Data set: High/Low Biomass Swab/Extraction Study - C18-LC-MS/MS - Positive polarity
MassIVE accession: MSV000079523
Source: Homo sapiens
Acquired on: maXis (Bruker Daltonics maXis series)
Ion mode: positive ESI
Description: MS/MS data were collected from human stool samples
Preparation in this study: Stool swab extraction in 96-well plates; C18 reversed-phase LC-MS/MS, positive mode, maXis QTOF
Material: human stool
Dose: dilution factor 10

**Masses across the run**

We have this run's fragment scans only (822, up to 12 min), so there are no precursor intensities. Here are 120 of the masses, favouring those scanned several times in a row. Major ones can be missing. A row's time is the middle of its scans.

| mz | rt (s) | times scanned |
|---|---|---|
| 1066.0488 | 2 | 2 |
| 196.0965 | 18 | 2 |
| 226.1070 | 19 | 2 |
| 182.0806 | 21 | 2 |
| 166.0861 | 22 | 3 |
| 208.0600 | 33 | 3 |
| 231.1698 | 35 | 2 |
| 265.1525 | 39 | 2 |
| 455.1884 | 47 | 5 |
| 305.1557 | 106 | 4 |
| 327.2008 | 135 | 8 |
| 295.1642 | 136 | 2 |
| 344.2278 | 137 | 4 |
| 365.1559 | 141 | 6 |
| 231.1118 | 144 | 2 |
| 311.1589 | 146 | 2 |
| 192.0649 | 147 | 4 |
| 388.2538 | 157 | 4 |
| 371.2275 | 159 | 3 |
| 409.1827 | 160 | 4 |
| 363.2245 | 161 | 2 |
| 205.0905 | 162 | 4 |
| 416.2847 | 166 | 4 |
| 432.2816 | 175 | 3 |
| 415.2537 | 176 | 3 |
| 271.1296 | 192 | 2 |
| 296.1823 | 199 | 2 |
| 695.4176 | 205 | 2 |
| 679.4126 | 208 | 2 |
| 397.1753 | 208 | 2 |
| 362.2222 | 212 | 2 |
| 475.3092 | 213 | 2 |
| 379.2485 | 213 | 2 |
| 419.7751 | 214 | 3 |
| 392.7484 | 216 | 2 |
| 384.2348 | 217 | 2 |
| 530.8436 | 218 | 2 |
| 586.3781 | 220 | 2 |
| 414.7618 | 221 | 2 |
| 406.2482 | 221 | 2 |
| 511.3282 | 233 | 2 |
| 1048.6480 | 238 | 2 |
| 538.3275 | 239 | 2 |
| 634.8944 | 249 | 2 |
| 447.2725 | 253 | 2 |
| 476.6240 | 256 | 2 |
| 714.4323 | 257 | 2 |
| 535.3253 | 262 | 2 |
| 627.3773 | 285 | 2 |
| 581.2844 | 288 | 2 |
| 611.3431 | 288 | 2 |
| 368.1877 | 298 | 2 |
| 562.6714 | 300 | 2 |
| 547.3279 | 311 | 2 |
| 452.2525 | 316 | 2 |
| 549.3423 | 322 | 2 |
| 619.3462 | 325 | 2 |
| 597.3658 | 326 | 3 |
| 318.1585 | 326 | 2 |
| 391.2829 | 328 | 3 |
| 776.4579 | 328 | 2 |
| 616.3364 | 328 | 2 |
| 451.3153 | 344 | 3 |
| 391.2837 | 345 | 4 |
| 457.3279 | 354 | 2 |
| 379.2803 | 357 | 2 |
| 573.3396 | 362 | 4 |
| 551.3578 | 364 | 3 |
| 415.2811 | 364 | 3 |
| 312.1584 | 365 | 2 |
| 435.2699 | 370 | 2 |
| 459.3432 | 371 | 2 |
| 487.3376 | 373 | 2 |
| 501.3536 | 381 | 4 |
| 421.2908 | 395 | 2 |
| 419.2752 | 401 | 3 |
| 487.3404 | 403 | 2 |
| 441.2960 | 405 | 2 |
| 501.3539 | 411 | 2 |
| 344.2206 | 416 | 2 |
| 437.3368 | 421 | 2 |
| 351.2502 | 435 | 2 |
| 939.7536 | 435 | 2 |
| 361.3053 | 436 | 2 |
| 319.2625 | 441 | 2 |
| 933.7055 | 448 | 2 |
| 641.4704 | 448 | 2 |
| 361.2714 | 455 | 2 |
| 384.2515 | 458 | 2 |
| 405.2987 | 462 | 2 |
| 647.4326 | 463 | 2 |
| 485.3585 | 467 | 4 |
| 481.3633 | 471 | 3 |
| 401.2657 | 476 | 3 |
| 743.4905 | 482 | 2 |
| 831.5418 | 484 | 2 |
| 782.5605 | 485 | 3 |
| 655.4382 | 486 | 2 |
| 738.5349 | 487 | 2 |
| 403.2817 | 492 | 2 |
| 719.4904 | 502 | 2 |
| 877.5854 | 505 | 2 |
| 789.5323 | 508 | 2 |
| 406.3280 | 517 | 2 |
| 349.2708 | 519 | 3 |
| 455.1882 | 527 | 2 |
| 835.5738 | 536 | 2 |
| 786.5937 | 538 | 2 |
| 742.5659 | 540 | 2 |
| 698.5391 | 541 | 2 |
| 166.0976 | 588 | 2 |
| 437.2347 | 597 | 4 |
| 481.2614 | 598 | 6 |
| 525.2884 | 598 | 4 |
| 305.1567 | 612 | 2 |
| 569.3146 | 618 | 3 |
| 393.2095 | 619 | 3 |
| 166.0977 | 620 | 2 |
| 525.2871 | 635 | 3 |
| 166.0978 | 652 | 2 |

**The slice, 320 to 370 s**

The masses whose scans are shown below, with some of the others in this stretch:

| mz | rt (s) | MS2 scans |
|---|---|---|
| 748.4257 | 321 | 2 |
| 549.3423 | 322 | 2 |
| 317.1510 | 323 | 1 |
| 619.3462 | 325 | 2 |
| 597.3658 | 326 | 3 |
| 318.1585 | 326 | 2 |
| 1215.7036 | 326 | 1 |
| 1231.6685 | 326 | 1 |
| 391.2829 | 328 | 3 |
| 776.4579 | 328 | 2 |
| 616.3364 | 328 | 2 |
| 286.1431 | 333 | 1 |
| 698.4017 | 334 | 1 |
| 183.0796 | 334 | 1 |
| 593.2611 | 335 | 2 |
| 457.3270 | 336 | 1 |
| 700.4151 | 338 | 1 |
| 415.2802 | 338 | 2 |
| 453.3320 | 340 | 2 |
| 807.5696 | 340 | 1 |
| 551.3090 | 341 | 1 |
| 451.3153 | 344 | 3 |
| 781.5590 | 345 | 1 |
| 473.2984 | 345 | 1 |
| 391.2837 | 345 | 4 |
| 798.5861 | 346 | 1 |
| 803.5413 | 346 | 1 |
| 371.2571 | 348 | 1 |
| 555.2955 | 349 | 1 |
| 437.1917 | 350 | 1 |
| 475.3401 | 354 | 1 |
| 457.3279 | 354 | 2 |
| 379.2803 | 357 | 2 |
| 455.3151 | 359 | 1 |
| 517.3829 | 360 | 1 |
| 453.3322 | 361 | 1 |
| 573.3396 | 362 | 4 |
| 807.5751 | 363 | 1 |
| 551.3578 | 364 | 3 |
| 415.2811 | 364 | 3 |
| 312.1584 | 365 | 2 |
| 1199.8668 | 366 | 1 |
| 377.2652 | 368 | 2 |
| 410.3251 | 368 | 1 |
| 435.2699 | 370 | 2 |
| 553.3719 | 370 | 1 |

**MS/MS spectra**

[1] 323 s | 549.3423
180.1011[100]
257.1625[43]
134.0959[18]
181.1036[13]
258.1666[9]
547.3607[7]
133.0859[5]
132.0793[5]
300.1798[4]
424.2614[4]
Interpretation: By mass alone: 134.0959 C9H12N+, 133.0859 C6H13O3+. No confident formula. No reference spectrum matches.

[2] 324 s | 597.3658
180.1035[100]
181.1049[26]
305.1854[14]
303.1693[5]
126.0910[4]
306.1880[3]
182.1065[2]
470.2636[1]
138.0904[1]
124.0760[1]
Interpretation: Composition C33H49N4O6+; not identified further.

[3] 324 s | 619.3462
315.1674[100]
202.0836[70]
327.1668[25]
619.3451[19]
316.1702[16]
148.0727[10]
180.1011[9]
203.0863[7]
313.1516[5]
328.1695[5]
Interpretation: [M+Na]+ of C33H48N4O6, probably Stercobilinogen, CCC1C(=O)NC(Cc2[nH]c(Cc3[nH]c(CC4NC(=O)C(C)C4CC)c(C)c3CCC(=O)O)c(CCC(=O)O)c2C)C1C. Confidence 0.76.
Possible structures for C33H48N4O6 [M+Na]+ (probability): Stercobilinogen, CCC1C(=O)NC(Cc2[nH]c(Cc3[nH]c(CC4NC(=O)C(C)C4CC)c(C)c3CCC(=O)O)c(CCC(=O)O)c2C)C1C: 0.76 | other: 0.24
Peaks: m/z 619.3451 C33H48N4NaO6+ precursor | m/z 202.0836 C10H13NNaO2+ | m/z 180.1011 C10H14NO2+ | m/z 148.0727 C7H11NNaO+

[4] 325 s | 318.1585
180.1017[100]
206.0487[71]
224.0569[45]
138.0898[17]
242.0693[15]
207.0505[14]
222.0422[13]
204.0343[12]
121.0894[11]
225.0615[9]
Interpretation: No confident formula. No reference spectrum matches.

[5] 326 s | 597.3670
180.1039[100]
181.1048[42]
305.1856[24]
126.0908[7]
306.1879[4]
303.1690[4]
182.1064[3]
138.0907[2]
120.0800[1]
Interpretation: Comes out with scan 3, and together they fit one molecule, C33H48N4O6, as [M+Na]+ there and [M+H]+ here. So this ion is probably C33H49N4O6+.

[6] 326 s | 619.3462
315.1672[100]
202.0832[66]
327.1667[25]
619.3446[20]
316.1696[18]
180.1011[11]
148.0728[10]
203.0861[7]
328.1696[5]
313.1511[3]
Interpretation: [M+Na]+ of C33H48N4O6, probably Stercobilinogen, CCC1C(=O)NC(Cc2[nH]c(Cc3[nH]c(CC4NC(=O)C(C)C4CC)c(C)c3CCC(=O)O)c(CCC(=O)O)c2C)C1C. Confidence 0.76.
Possible structures for C33H48N4O6 [M+Na]+ (probability): Stercobilinogen, CCC1C(=O)NC(Cc2[nH]c(Cc3[nH]c(CC4NC(=O)C(C)C4CC)c(C)c3CCC(=O)O)c(CCC(=O)O)c2C)C1C: 0.76 | other: 0.24
Peaks: m/z 619.3446 C33H48N4NaO6+ precursor | m/z 202.0832 C10H13NNaO2+ | m/z 180.1011 C10H14NO2+ | m/z 148.0728 C7H11NNaO+

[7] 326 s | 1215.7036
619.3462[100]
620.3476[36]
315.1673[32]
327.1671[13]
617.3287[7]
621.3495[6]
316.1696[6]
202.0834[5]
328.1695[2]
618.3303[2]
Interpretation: Comes out with scan 3, and the two masses fit one molecule, C33H48N4O6, as [M+Na]+ there and [2M+Na]+ here. That would make the ion C66H96N8NaO12+.

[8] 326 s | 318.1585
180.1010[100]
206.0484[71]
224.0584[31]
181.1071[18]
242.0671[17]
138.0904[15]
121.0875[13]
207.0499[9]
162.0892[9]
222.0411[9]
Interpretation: No confident formula. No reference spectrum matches.

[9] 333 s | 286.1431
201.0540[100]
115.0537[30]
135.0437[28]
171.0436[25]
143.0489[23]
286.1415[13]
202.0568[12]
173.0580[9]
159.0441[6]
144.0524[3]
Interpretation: Neutral formula C17H19NO3 ([M+H]+); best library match Piperine, SMILES O=C(C=CC=Cc1ccc2c(c1)OCO2)N1CCCCC1. Isomers are not excluded.
Peaks: m/z 286.1415 C17H20NO3+ precursor | m/z 201.0540 C12H9O3+ from *C(=O)C=CC=Cc1ccc2c(c1)OCO2 | m/z 173.0580 C11H9O2+ from *C=CC=Cc1ccc2c(c1)OCO2 | m/z 171.0436 C11H7O2+ | m/z 159.0441 C10H7O2+ | m/z 143.0489 C10H7O+ | m/z 135.0437 C8H7O2+ | m/z 115.0537 C9H7+

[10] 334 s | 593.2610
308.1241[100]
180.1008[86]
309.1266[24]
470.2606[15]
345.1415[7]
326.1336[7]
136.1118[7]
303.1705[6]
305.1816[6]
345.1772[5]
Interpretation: Elutes with scan 9, and the two masses fit one molecule, C17H19NO3, as [M+H]+ there and [2M+Na]+ here. [2M+Na]+ of C17H19NO3, probably Piperine, O=C(C=CC=Cc1ccc2c(c1)OCO2)N1CCCCC1. Confidence 0.87. Likely class: Benzodioxoles. This ion alone may not settle the call.
Peaks: m/z 345.1772 C17H26N2NaO4+ | m/z 326.1336 C17H21NNaO4+ | m/z 308.1241 C17H19NNaO3+ | m/z 305.1816 C15H26N2NaO3+ | m/z 180.1008 C10H14NO2+ | m/z 136.1118 C9H14N+

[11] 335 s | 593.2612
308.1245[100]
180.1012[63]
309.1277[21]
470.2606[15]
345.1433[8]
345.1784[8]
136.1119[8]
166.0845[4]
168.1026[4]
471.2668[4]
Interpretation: Appears at about the same time as scan 9, and the two masses fit one molecule, C17H19NO3, as [M+H]+ there and [2M+Na]+ here. [2M+Na]+ of C17H19NO3, probably Piperine, O=C(C=CC=Cc1ccc2c(c1)OCO2)N1CCCCC1. Confidence 0.86. Likely class: Benzodioxoles. This ion alone may not settle the call.
Peaks: m/z 308.1245 C17H19NNaO3+ | m/z 180.1012 C10H14NO2+ | m/z 136.1119 C9H14N+

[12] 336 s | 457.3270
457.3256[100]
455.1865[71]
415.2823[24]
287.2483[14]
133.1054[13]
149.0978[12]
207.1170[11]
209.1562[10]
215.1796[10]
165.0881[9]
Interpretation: No confident formula. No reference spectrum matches.

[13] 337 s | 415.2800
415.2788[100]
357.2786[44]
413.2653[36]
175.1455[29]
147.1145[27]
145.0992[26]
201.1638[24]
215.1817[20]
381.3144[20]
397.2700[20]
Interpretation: Composition C24H40NaO4+; not identified further. May be an in-source fragment.

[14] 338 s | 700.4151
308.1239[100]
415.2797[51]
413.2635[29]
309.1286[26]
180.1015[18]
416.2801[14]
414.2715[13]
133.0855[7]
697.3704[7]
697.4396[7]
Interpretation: No confident formula. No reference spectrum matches.

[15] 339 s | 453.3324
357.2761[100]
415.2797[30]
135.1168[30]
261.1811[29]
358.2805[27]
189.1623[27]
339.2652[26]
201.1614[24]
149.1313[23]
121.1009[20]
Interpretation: By mass alone: 149.1313 C11H17+, 135.1168 C10H15+, 121.1009 C9H13+. No confident formula. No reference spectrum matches.

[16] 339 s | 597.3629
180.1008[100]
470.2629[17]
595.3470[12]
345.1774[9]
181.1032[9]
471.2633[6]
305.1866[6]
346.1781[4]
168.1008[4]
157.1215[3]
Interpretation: This mass peaks at the same time as that of scan 3, and together they fit one molecule, C33H48N4O6, as [M+Na]+ there and [M+H]+ here. [M+H]+ of C33H48N4O6, probably Stercobilinogen, CCC1C(=O)NC(Cc2[nH]c(Cc3[nH]c(CC4NC(=O)C(C)C4CC)c(C)c3CCC(=O)O)c(CCC(=O)O)c2C)C1C. Confidence 0.71. Likely class: Tetrapyrroles and derivatives.
Possible structures for C33H48N4O6 [M+H]+ (probability): Stercobilinogen, CCC1C(=O)NC(Cc2[nH]c(Cc3[nH]c(CC4NC(=O)C(C)C4CC)c(C)c3CCC(=O)O)c(CCC(=O)O)c2C)C1C: 0.71 | other: 0.29
Peaks: m/z 470.2629 C26H36N3O5+ | m/z 345.1774 C14H25N4O6+ | m/z 180.1008 C10H14NO2+

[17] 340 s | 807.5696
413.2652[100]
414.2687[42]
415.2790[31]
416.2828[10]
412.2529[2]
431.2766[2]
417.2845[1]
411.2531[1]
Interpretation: Composition C48H80NaO8+; not identified further. Confidence 0.96.
Possible structures for C24H40O4 [2M+Na]+ (probability): ChenoDeoxyCholic acid, CC(CCC(=O)O)C1CCC2C3C(O)CC4CC(O)CCC4(C)C3CCC12C: 0.12 | Hyodeoxycholic acid, CC(CCC(=O)O)C1CCC2C3CC(O)C4CC(O)CCC4(C)C3CCC12C: 0.09 | CC(CCC(=O)O)C1CCC2C3CCC4CC(O)CCC4(C)C3C(O)CC12C: 0.07 | Isodeoxycholic acid, CC(CCC(=O)O)C1CCC2C3C(O)CC4CCCCC4(C)C3CC(O)C12C: 0.03 | other: 0.69
Peaks: m/z 415.2790 C24H40NaO4+

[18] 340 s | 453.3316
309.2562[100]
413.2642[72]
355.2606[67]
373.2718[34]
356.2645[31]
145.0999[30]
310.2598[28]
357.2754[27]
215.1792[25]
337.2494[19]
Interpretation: By mass alone: 145.0999 C11H13+. No confident formula. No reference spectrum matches.

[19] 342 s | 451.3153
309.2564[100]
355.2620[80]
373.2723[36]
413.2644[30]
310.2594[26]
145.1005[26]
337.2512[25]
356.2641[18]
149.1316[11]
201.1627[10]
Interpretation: Tentative formulas, best first: C25H43N2O5+, score 0.50. Assuming C25H43N2O5+: assigned ions: 373.2723 C24H37O3+, 355.2620 C24H35O2+, 337.2512 C24H33O+, 309.2564 C23H33+, 201.1627 C15H21+, 149.1316 C11H17+, 145.1005 C11H13+. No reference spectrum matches.

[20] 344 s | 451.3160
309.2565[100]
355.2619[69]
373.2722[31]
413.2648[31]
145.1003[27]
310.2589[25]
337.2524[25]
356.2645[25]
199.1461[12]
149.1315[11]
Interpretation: By mass alone: 149.1315 C11H17+, 145.1003 C11H13+. Tentative formulas, best first: C25H43N2O5+, score 0.45. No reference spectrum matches.

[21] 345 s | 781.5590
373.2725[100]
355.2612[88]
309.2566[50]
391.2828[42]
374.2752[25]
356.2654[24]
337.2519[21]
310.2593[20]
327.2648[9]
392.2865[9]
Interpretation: Composition C48H77O8+; not identified further. Confidence 1.00.
Peaks: m/z 391.2828 C24H39O4+ | m/z 373.2725 C24H37O3+ | m/z 355.2612 C24H35O2+ | m/z 337.2519 C24H33O+ | m/z 309.2566 C23H33+

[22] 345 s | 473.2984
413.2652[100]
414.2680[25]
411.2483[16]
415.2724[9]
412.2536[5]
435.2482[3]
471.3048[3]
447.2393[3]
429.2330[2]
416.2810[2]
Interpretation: Ion formula probably C25H42N2NaO5+. Confidence 0.54.
Peaks: m/z 413.2652 C24H38NaO4+ (CH4N2O lost) | m/z 411.2483 C24H36NaO4+ (CH6N2O lost)

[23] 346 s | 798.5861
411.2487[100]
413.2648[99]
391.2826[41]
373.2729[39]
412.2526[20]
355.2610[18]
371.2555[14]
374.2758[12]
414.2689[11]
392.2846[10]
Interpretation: Composition C48H80NO8+; not identified further. This ion alone may not settle the call. Confidence 0.97.
Peaks: m/z 413.2648 C26H37O4+ | m/z 391.2826 C24H39O4+ | m/z 373.2729 C24H37O3+ | m/z 371.2555 C24H35O3+ | m/z 355.2610 C24H35O2+

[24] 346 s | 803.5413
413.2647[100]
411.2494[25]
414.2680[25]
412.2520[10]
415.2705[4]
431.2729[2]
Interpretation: Composition C48H76NaO8+; not identified further. Confidence 1.00. Likely class: Steroids and steroid derivatives.

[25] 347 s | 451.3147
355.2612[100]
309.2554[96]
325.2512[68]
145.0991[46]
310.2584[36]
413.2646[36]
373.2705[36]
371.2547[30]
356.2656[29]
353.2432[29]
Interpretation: No confident formula. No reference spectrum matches.

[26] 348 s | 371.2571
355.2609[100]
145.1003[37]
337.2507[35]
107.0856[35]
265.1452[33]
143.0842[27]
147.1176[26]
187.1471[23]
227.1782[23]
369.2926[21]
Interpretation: Composition C24H35O3+; not identified further.

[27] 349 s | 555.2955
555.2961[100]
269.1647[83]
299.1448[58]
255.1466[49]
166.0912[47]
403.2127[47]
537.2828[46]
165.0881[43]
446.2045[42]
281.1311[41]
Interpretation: Mass differences fit H2O to 537.2828. No confident formula. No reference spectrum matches.

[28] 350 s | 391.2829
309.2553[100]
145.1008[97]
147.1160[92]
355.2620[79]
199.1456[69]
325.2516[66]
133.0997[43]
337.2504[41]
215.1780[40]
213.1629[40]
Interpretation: C24H38O4, [M+H]+: 12-Ketolithocholic acid or an isomer (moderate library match). CC(CCC(=O)O)C1CCC2C3CCC4CC(O)CCC4(C)C3CC(=O)C12C.
Peaks: m/z 355.2620 C24H35O2+ (2 H2O lost) | m/z 337.2504 C24H33O+ (3 H2O lost) | m/z 309.2553 C23H33+ | m/z 215.1780 C16H23+ | m/z 213.1629 C16H21+ | m/z 147.1160 C11H15+ | m/z 145.1008 C11H13+ | m/z 133.0997 C10H13+

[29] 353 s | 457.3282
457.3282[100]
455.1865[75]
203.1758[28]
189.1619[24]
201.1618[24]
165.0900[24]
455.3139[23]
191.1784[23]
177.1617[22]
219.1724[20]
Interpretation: Ion formula probably C29H45O4+. This ion alone may not settle the call.

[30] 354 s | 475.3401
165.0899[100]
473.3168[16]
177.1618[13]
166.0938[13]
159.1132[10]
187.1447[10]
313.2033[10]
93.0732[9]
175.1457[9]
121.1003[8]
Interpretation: Composition C29H47O5+; not identified further. Confidence 0.91.
Peaks: m/z 165.0899 C10H13O2+ | m/z 121.1003 C9H13+

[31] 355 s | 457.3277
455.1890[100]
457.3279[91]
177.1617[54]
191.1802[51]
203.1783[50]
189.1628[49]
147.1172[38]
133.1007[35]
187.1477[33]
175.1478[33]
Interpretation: Ion formula probably C29H45O4+. This ion alone may not settle the call.

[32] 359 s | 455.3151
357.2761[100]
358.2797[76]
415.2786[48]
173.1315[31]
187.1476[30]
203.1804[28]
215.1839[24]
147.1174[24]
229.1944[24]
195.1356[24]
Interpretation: Ion formula probably C29H43O4+. Confidence 0.54.
Peaks: m/z 357.2761 C24H37O2+ (C5H6O2 lost) | m/z 229.1944 C17H25+ | m/z 187.1476 C14H19+ | m/z 173.1315 C13H17+

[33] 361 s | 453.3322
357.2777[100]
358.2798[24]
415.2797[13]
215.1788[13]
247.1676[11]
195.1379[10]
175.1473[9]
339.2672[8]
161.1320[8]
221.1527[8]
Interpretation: By mass alone: 161.1320 C12H17+. Tentative formulas, best first: C25H45N2O5+, score 0.24. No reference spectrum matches.

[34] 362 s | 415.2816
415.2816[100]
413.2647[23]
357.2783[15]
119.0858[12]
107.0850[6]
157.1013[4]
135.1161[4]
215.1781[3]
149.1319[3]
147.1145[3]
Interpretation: Composition C24H40NaO4+; not identified further. Confidence 1.00.
Peaks: m/z 415.2816 C24H40NaO4+ precursor | m/z 357.2783 C24H37O2+ | m/z 215.1781 C16H23+ | m/z 157.1013 C12H13+ | m/z 149.1319 C11H17+ | m/z 135.1161 C10H15+ | m/z 119.0858 C9H11+ | m/z 107.0850 C8H11+

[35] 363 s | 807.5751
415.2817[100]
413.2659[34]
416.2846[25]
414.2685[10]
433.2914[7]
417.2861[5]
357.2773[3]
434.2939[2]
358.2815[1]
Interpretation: Composition C48H80NaO8+; not identified further. Confidence 1.00.

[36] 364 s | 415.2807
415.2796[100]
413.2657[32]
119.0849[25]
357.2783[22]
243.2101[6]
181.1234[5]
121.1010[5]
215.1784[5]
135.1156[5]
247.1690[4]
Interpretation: Composition C24H40NaO4+; not identified further. Confidence 1.00.
Peaks: m/z 415.2796 C24H40NaO4+ precursor | m/z 357.2783 C24H37O2+ | m/z 247.1690 C16H23O2+ | m/z 243.2101 C18H27+ | m/z 215.1784 C16H23+ | m/z 135.1156 C10H15+ | m/z 121.1010 C9H13+ | m/z 119.0849 C9H11+

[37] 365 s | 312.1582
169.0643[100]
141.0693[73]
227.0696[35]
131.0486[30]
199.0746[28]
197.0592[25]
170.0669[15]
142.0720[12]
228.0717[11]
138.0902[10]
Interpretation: [M+H]+ of C19H21NO3, probably Piperettine, O=C(C=CC=CC=Cc1ccc2c(c1)OCO2)N1CCCCC1. Confidence 0.71. Likely class: Benzodioxoles.
Possible structures for C19H21NO3 [M+H]+ (probability): Piperettine, O=C(C=CC=CC=Cc1ccc2c(c1)OCO2)N1CCCCC1: 0.71 | other: 0.29
Peaks: m/z 227.0696 C14H11O3+ from *C(=O)C=CC=CC=Cc1ccc2c(c1)OCO2 | m/z 199.0746 C13H11O2+ from *C=CC=CC=Cc1ccc2c(c1)OCO2 | m/z 197.0592 C13H9O2+ | m/z 169.0643 C12H9O+ | m/z 141.0693 C11H9+ | m/z 138.0902 C8H12NO+ from *C=CC(=O)N1CCCCC1 | m/z 131.0486 C9H7O+

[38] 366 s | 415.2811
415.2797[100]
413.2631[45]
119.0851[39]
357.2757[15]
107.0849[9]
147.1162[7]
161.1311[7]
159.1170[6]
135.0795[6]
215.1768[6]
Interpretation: Composition C24H40NaO4+; not identified further. Confidence 1.00.
Peaks: m/z 415.2797 C24H40NaO4+ precursor | m/z 161.1311 C12H17+ | m/z 159.1170 C12H15+ | m/z 147.1162 C11H15+ | m/z 135.0795 C9H11O+ | m/z 119.0851 C9H11+ | m/z 107.0849 C8H11+

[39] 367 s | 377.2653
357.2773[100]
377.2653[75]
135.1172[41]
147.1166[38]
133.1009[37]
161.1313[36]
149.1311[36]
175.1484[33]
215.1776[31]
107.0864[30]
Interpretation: Ion formula probably C23H37O4+. Confidence 0.79.
Peaks: m/z 377.2653 C23H37O4+ precursor | m/z 215.1776 C16H23+ | m/z 175.1484 C13H19+ | m/z 161.1313 C12H17+ | m/z 149.1311 C11H17+ | m/z 147.1166 C11H15+ | m/z 135.1172 C10H15+ | m/z 133.1009 C10H13+

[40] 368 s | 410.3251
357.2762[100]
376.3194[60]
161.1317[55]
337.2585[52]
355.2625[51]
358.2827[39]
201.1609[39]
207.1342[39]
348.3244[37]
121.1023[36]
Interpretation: Composition C24H44NO4+; not identified further.

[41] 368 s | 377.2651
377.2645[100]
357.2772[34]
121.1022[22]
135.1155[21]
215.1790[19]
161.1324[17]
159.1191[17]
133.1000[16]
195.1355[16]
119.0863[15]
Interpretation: Ion formula probably C23H37O4+. A better scan would help confirm this.

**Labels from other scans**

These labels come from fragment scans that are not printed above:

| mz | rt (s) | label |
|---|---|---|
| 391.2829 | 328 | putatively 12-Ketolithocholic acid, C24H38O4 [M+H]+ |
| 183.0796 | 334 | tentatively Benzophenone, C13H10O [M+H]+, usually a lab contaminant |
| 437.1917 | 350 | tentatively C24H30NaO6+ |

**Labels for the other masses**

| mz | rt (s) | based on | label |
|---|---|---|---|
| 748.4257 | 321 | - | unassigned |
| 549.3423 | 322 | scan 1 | unassigned |
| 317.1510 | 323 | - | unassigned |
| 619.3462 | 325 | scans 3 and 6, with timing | probably [M+Na]+ of the molecule that gives 597.3658 (likely Stercobilinogen) |
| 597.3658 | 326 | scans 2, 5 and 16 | likely Stercobilinogen, C33H48N4O6 [M+H]+ |
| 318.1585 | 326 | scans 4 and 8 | unassigned |
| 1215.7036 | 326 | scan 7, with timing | probably [2M+Na]+ of the molecule that gives 597.3658 (likely Stercobilinogen) |
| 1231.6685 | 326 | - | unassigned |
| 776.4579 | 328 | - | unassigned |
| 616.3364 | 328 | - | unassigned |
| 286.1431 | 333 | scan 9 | putatively Piperine, C17H19NO3 [M+H]+ |
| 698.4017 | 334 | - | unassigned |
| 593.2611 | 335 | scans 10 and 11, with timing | probably [2M+Na]+ of the molecule that gives 286.1431 (putatively Piperine) |
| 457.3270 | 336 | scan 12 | unassigned |
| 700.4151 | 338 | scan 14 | unassigned |
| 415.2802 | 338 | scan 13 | probably C24H40NaO4+ |
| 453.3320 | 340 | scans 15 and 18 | unassigned |
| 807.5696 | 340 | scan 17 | C48H80NaO8+ |
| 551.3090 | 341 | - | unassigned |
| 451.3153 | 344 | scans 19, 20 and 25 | unassigned |
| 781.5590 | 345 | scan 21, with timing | probably [2M+H]+ of the molecule that gives 391.2837 (tentatively 12-Ketolithocholic acid or an isomer) |
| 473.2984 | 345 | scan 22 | tentatively C25H42N2NaO5+ |
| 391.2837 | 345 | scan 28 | tentatively 12-Ketolithocholic acid or an isomer, C24H38O4 [M+H]+ |
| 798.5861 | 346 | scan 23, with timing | probably [2M+NH4]+ of the molecule that gives 391.2837 (tentatively 12-Ketolithocholic acid or an isomer) |
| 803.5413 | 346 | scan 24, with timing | probably [2M+Na]+ of the molecule that gives 391.2837 (tentatively 12-Ketolithocholic acid or an isomer) |
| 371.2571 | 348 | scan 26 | probably C24H35O3+ |
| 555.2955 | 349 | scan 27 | unassigned |
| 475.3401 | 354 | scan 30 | C29H47O5+ |
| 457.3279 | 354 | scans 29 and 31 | tentatively C29H45O4+ |
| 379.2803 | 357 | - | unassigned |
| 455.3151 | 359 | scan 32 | tentatively C29H43O4+ |
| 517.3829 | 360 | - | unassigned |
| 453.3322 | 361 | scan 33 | unassigned |
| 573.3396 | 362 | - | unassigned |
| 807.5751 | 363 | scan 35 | C48H80NaO8+ |
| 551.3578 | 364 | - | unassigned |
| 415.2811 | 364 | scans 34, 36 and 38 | C24H40NaO4+ |
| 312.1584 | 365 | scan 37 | likely Piperettine, C19H21NO3 [M+H]+ |
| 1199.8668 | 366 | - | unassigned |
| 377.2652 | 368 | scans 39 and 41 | tentatively C23H37O4+ |
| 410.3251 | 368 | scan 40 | probably C24H44NO4+ |
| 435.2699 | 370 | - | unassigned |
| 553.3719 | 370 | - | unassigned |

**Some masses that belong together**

- At 326 s, 3 masses probably come from one molecule, likely Stercobilinogen (C33H48N4O6): 597.3658 [M+H]+, 619.3462 [M+Na]+ and 1215.7036 [2M+Na]+.
- At 333 s, 2 masses probably come from one molecule, putatively Piperine (C17H19NO3): 286.1431 [M+H]+ and 593.2611 [2M+Na]+.
- At 345 s, 4 masses probably come from one molecule, tentatively 12-Ketolithocholic acid or an isomer (C24H38O4): 391.2837 [M+H]+, 781.5590 [2M+H]+, 803.5413 [2M+Na]+ and 798.5861 [2M+NH4]+.